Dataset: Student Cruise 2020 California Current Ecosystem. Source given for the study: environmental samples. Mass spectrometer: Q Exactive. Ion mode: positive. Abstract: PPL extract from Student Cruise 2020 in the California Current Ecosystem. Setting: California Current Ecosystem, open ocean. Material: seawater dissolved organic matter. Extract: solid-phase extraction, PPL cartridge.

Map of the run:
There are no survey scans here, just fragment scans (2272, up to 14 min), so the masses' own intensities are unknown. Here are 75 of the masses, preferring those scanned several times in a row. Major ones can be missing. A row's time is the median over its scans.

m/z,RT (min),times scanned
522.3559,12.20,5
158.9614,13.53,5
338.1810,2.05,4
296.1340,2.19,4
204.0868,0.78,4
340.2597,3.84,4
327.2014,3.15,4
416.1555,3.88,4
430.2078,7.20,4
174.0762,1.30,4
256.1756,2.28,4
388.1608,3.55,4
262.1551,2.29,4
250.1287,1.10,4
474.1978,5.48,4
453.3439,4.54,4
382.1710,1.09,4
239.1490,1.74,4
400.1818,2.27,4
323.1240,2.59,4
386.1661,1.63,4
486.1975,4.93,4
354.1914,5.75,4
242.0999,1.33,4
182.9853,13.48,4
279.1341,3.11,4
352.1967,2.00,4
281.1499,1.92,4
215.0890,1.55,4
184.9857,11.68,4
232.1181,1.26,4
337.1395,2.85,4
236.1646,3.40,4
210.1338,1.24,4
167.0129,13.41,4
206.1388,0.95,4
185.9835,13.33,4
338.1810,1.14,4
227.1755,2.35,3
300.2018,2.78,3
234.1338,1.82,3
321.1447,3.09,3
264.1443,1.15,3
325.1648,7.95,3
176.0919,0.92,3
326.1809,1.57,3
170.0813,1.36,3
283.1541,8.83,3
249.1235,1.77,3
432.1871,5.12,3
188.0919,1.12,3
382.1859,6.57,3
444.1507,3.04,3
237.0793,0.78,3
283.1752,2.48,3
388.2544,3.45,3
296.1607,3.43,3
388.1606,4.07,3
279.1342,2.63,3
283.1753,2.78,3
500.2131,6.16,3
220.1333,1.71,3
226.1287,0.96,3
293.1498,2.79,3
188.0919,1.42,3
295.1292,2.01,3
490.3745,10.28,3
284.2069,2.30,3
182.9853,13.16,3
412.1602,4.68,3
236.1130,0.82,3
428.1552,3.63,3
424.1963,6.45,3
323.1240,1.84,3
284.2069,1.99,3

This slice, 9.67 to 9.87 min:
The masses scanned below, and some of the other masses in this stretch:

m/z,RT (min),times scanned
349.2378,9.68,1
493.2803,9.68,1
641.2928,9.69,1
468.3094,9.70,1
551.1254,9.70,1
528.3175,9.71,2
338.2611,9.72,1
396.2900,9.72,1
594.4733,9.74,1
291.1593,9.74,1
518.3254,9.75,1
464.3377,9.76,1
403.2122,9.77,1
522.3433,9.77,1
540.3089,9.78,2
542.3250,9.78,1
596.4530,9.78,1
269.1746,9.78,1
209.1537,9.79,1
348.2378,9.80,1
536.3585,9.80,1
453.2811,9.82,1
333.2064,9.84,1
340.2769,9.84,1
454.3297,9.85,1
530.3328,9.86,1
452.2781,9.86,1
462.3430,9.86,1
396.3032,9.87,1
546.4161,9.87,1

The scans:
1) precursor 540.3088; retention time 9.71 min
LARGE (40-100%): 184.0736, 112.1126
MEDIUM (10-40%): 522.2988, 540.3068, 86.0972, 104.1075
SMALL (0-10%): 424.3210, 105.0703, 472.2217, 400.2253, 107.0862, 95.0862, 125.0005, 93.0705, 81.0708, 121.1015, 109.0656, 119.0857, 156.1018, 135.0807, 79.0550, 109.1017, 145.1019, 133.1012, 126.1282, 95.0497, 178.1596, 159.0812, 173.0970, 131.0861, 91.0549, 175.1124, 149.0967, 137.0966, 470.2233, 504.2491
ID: Fragments are those of a lysophosphatidylcholine. Mass fits LPC 20:6, C28H46NO7P, as [M+H]+.
Annotated peaks:
79.0550: C6H7+
81.0708: C6H9+
86.0972: C5H12N+
91.0549: C7H7+
93.0705: C7H9+
95.0497: C6H7O+
95.0862: C7H11+
104.1075: C5H14NO+
105.0703: C8H9+
107.0862: C8H11+
109.0656: C7H9O+
109.1017: C8H13+
112.1126: C7H14N+
119.0857: C9H11+
121.1015: C9H13+
125.0005: C2H6O4P+
126.1282: C8H16N+
131.0861: C10H11+
133.1012: C10H13+
135.0807: C9H11O+
137.0966: C9H13O+
145.1019: C11H13+
149.0967: C10H13O+
156.1018: C8H14NO2+
159.0812: C11H11O+
173.0970: C12H13O+
175.1124: C12H15O+
178.1596: C12H20N+
184.0736: C5H15NO4P+
400.2253: C20H35NO5P+ (C8H12O2 lost)
522.2988: C28H45NO6P+ (H2O lost)
540.3068: precursor

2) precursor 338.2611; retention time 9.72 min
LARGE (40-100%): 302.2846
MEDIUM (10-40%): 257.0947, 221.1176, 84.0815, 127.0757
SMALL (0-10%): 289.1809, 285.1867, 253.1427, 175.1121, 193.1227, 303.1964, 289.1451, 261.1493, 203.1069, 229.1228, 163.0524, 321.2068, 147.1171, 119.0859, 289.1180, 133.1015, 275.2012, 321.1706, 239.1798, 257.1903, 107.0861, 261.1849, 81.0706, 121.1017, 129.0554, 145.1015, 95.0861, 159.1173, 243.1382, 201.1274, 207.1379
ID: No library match. No confident formula. Losses from the precursor: HCl to 302.2846. Small ions: 147.1171 C11H15+, 133.1015 C10H13+, 127.0757 C7H11O2+, 119.0859 C9H11+, 84.0815 C5H10N+.

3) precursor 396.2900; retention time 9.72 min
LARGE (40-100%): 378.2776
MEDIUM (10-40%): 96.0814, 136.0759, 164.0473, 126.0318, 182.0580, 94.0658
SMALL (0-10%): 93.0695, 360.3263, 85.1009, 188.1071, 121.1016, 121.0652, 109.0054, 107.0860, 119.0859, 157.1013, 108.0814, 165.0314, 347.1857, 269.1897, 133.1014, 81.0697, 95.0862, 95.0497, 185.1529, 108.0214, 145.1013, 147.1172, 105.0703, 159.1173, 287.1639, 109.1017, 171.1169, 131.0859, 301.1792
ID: Composition C26H38NO2+; not identified further. A better scan would help confirm this.

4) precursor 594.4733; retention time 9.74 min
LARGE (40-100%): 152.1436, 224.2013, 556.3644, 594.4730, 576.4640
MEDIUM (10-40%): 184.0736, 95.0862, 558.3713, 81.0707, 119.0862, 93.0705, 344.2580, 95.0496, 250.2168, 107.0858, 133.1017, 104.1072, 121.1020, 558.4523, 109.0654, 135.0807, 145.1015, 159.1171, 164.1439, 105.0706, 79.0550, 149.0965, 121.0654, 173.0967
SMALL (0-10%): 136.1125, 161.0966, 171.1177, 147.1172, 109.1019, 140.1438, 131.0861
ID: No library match. No confident formula. Losses from the precursor: H2O to 576.4640. Small ions: 171.1177 C13H15+, 164.1439 C11H18N+, 159.1171 C12H15+, 152.1436 C10H18N+, 149.0965 C10H13O+, 147.1172 C11H15+, 145.1015 C11H13+, 140.1438 C9H18N+, 136.1125 C9H14N+, 135.0807 C9H11O+, 133.1017 C10H13+, 131.0861 C10H11+, 121.1020 C9H13+, 121.0654 C8H9O+, 119.0862 C9H11+, 109.1019 C8H13+, 109.0654 C7H9O+, 107.0858 C8H11+, 105.0706 C8H9+, 104.1072 C5H14NO+, 95.0862 C7H11+, 95.0496 C6H7O+, 93.0705 C7H9+, 81.0707 C6H9+, 79.0550 C6H7+. Often a marker: 104.1072 (choline); isomers are possible.

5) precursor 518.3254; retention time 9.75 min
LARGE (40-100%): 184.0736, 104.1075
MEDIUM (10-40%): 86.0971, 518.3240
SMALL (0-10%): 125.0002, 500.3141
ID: Fragments are those of a lysophosphatidylcholine. Mass fits LPC 18:3, C26H48NO7P, as [M+H]+.
Annotated peaks:
86.0971: C5H12N+
104.1075: C5H14NO+
125.0002: C2H6O4P+
184.0736: C5H15NO4P+
500.3141: C26H47NO6P+ (H2O lost)
518.3240: precursor

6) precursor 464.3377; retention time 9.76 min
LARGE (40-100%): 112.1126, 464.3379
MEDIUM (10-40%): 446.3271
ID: C27H46NO5+; most likely C27H45NO5 as [M+H]+. No structure assigned. Class: Steroids and steroid derivatives.
Annotated peaks:
112.1126: C7H14N+
446.3271: C27H44NO4+ (H2O lost)
464.3379: precursor
Possible structures for C27H45NO5 [M+H]+ (probability):
36% CC1CCC2N(C1)CC1C(C(O)CC3(O)C1CC1C3CC(O)C3CC(O)CCC31C)C2(C)O
64% other

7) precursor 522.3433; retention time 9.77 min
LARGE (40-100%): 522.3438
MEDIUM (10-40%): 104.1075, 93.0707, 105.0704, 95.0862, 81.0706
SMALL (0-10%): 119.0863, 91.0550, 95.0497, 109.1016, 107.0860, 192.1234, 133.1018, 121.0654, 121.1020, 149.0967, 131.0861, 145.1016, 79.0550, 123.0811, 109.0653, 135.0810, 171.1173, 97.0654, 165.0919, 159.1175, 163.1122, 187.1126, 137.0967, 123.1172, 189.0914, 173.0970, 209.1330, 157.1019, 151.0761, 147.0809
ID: Composition C29H48NO7+; not identified further.
Annotated peaks:
79.0550: C6H7+
81.0706: C6H9+
91.0550: C7H7+
93.0707: C7H9+
95.0497: C6H7O+
95.0862: C7H11+
97.0654: C6H9O+
104.1075: C5H14NO+
105.0704: C8H9+
107.0860: C8H11+
109.0653: C7H9O+
109.1016: C8H13+
119.0863: C9H11+
121.0654: C8H9O+
121.1020: C9H13+
123.0811: C8H11O+
123.1172: C9H15+
131.0861: C10H11+
133.1018: C10H13+
135.0810: C9H11O+
137.0967: C9H13O+
145.1016: C11H13+
147.0809: C10H11O+
149.0967: C10H13O+
151.0761: C9H11O2+
157.1019: C12H13+
159.1175: C12H15+
163.1122: C11H15O+
165.0919: C10H13O2+
171.1173: C13H15+
173.0970: C12H13O+
187.1126: C13H15O+
189.0914: C12H13O2+
192.1234: C8H18NO4+
209.1330: C16H17+
522.3438: precursor

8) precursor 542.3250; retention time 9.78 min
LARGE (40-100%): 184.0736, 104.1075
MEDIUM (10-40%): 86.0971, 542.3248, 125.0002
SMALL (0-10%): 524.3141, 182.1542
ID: lysophosphatidylcholine; LPC 20:5; C28H48NO7P; [M+H]+.
Annotated peaks:
86.0971: C5H12N+
104.1075: C5H14NO+
125.0002: C2H6O4P+
182.1542: C11H20NO+
184.0736: C5H15NO4P+
524.3141: C28H47NO6P+ (H2O lost)
542.3248: precursor

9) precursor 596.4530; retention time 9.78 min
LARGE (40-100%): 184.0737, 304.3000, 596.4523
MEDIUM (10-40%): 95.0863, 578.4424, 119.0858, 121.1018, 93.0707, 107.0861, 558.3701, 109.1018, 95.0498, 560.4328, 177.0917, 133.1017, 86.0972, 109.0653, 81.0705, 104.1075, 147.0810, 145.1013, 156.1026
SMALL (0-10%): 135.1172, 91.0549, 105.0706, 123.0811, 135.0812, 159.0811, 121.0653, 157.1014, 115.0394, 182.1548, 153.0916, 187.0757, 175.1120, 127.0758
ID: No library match. No confident formula. Losses from the precursor: 2 H2O to 560.4328. Small ions: 157.1014 C12H13+, 156.1026 C8H14NO2+, 145.1013 C11H13+, 135.1172 C10H15+, 135.0812 C9H11O+, 133.1017 C10H13+, 127.0758 C7H11O2+, 123.0811 C8H11O+, 121.1018 C9H13+, 121.0653 C8H9O+, 119.0858 C9H11+, 115.0394 C5H7O3+, 109.1018 C8H13+, 109.0653 C7H9O+, 107.0861 C8H11+, 105.0706 C8H9+, 104.1075 C5H14NO+, 95.0863 C7H11+, 95.0498 C6H7O+, 93.0707 C7H9+, 91.0549 C7H7+, 86.0972 C5H12N+, 81.0705 C6H9+.

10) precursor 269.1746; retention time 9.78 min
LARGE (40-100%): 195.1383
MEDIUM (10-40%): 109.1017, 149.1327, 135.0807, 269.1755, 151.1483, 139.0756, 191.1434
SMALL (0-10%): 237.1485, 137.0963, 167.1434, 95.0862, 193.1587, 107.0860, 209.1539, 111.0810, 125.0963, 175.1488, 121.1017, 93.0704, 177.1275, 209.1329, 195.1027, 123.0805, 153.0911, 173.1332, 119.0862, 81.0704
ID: C15H25O4+; most likely C15H24O4 as [M+H]+. No structure assigned.
Annotated peaks:
95.0862: C7H11+ (C8H14O4 lost)
107.0860: C8H11+ (C7H14O4 lost)
109.1017: C8H13+ (C7H12O4 lost)
111.0810: C7H11O+ (C8H14O3 lost)
121.1017: C9H13+ (C6H12O4 lost)
125.0963: C8H13O+ (C7H12O3 lost)
135.0807: C9H11O+ (C6H14O3 lost)
137.0963: C9H13O+ (C6H12O3 lost)
139.0756: C8H11O2+ (C7H14O2 lost)
149.1327: C11H17+ (C4H8O4 lost)
151.1483: C11H19+ (C4H6O4 lost)
167.1434: C11H19O+ (C4H6O3 lost)
175.1488: C13H19+ (C2H6O4 lost)
191.1434: C13H19O+ (C2H6O3 lost)
193.1587: C13H21O+ (C2H4O3 lost)
195.1383: C12H19O2+ (C3H6O2 lost)
209.1539: C13H21O2+ (C2H4O2 lost)
269.1755: precursor

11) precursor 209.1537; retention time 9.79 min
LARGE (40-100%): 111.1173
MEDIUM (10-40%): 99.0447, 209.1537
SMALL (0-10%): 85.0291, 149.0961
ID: Composition C13H21O2+; not identified further.
Annotated peaks:
99.0447: C5H7O2+ (C8H14 lost)
111.1173: C8H15+ (C5H6O2 lost)
209.1537: precursor

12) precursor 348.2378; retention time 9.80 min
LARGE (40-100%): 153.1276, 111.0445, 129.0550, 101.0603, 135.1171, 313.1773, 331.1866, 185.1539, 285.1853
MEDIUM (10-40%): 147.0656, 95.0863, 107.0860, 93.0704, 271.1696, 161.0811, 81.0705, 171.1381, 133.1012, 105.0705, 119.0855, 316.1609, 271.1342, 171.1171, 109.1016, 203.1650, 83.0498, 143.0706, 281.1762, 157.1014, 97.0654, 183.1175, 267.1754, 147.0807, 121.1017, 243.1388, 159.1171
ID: C17H34NO6+; most likely C17H30O6 as [M+NH4]+. No structure assigned.
Annotated peaks:
81.0705: C6H9+
83.0498: C5H7O+
93.0704: C7H9+
95.0863: C7H11+
97.0654: C6H9O+
101.0603: C5H9O2+
105.0705: C8H9+
107.0860: C8H11+
109.1016: C8H13+
111.0445: C6H7O2+
119.0855: C9H11+
121.1017: C9H13+
129.0550: C6H9O3+
133.1012: C10H13+
135.1171: C10H15+
143.0706: C7H11O3+
147.0656: C6H11O4+
147.0807: C10H11O+
153.1276: C10H17O+ (C7H17NO5 lost)
157.1014: C12H13+
159.1171: C12H15+
161.0811: C7H13O4+ (C10H21NO2 lost)
171.1171: C13H15+
171.1381: C10H19O2+ (C7H15NO4 lost)
183.1175: C14H15+
185.1539: C11H21O2+ (C6H13NO4 lost)
203.1650: C11H23O3+ (C6H11NO3 lost)
281.1762: C16H25O4+

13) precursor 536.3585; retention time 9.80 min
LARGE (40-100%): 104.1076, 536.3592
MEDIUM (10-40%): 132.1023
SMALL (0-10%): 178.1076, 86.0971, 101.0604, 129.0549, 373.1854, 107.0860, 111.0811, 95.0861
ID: Likely LDGCC 20:5, CCC=CCC=CCC=CCC=CCC=CCCCC(=O)OCC(O)COC(OCC[N+](C)(C)C)C(=O)[O-] or a close isomer (C30H49NO7, [M+H]+).
Annotated peaks:
86.0971: C5H12N+
101.0604: C5H9O2+
104.1076: C5H14NO+
132.1023: C6H14NO2+
178.1076: C7H16NO4+
536.3592: precursor
Possible structures for C30H49NO7 [M+H]+ (probability):
23% LDGCC 20:5, CCC=CCC=CCC=CCC=CCC=CCCCC(=O)OCC(O)COC(OCC[N+](C)(C)C)C(=O)[O-]
77% other

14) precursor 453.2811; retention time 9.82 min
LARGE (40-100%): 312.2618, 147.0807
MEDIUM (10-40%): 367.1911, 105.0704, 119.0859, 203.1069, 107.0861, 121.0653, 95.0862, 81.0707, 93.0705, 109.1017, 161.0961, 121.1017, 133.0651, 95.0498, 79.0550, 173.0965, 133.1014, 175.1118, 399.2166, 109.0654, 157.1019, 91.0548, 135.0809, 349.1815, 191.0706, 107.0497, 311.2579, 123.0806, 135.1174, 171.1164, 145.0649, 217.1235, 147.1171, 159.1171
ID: Ion formula probably C21H43NO7P+. What was isolated is the M+1 isotope of that ion.

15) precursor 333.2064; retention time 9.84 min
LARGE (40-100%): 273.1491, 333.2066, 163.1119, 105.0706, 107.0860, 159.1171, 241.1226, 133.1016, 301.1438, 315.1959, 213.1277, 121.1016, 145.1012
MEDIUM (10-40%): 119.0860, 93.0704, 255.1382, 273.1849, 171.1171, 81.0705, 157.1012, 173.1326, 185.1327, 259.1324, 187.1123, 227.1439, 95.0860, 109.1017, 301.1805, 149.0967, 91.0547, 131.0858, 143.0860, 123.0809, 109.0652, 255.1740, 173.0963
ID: Composition C20H29O4+; not identified further.
Annotated peaks:
81.0705: C6H9+
91.0547: C7H7+
93.0704: C7H9+
95.0860: C7H11+
105.0706: C8H9+
107.0860: C8H11+
109.0652: C7H9O+
109.1017: C8H13+
119.0860: C9H11+
121.1016: C9H13+
123.0809: C8H11O+
131.0858: C10H11+
133.1016: C10H13+
143.0860: C11H11+ (C9H18O4 lost)
145.1012: C11H13+ (C9H16O4 lost)
149.0967: C10H13O+ (C10H16O3 lost)
157.1012: C12H13+ (C8H16O4 lost)
159.1171: C12H15+ (C8H14O4 lost)
163.1119: C11H15O+ (C9H14O3 lost)
171.1171: C13H15+ (C7H14O4 lost)
173.0963: C12H13O+ (C8H16O3 lost)
173.1326: C13H17+ (C7H12O4 lost)
185.1327: C14H17+ (C6H12O4 lost)
187.1123: C13H15O+ (C7H14O3 lost)
213.1277: C15H17O+ (C5H12O3 lost)
227.1439: C16H19O+ (C4H10O3 lost)
255.1382: C17H19O2+
273.1491: C17H21O3+ (C3H8O lost)
301.1805: C19H25O3+ (CH4O lost)
315.1959: C20H27O3+ (H2O lost)
333.2066: precursor

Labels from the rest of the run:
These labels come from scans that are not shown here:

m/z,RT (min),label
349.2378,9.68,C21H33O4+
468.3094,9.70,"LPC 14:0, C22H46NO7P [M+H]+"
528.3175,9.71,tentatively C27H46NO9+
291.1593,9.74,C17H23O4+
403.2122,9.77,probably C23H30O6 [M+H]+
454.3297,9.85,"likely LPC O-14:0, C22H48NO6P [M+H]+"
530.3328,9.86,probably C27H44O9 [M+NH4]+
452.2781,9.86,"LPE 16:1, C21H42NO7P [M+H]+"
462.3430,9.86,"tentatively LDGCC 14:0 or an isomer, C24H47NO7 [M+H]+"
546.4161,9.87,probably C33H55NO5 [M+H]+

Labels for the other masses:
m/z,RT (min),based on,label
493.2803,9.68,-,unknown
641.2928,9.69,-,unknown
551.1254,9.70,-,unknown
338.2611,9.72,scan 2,unknown
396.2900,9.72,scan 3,probably C26H38NO2+
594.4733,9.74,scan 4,unknown
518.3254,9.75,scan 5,"LPC 18:3, C26H48NO7P [M+H]+"
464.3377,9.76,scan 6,probably C27H45NO5 [M+H]+
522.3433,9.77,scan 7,C29H48NO7+
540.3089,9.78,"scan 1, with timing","LPC 20:6, C28H46NO7P [M+H]+, though it may just be [M+Na]+ of the molecule that gives 518.3254 (LPC 18:3)"
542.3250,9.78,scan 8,"LPC 20:5, C28H48NO7P [M+H]+"
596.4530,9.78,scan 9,unknown
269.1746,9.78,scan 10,probably C15H24O4 [M+H]+
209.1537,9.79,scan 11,C13H21O2+
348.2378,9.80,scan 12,probably C17H30O6 [M+NH4]+
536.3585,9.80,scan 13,"likely LDGCC 20:5 or an isomer, C30H49NO7 [M+H]+"
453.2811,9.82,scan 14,perhaps an isotope peak of C21H43NO7P+
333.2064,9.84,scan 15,C20H29O4+
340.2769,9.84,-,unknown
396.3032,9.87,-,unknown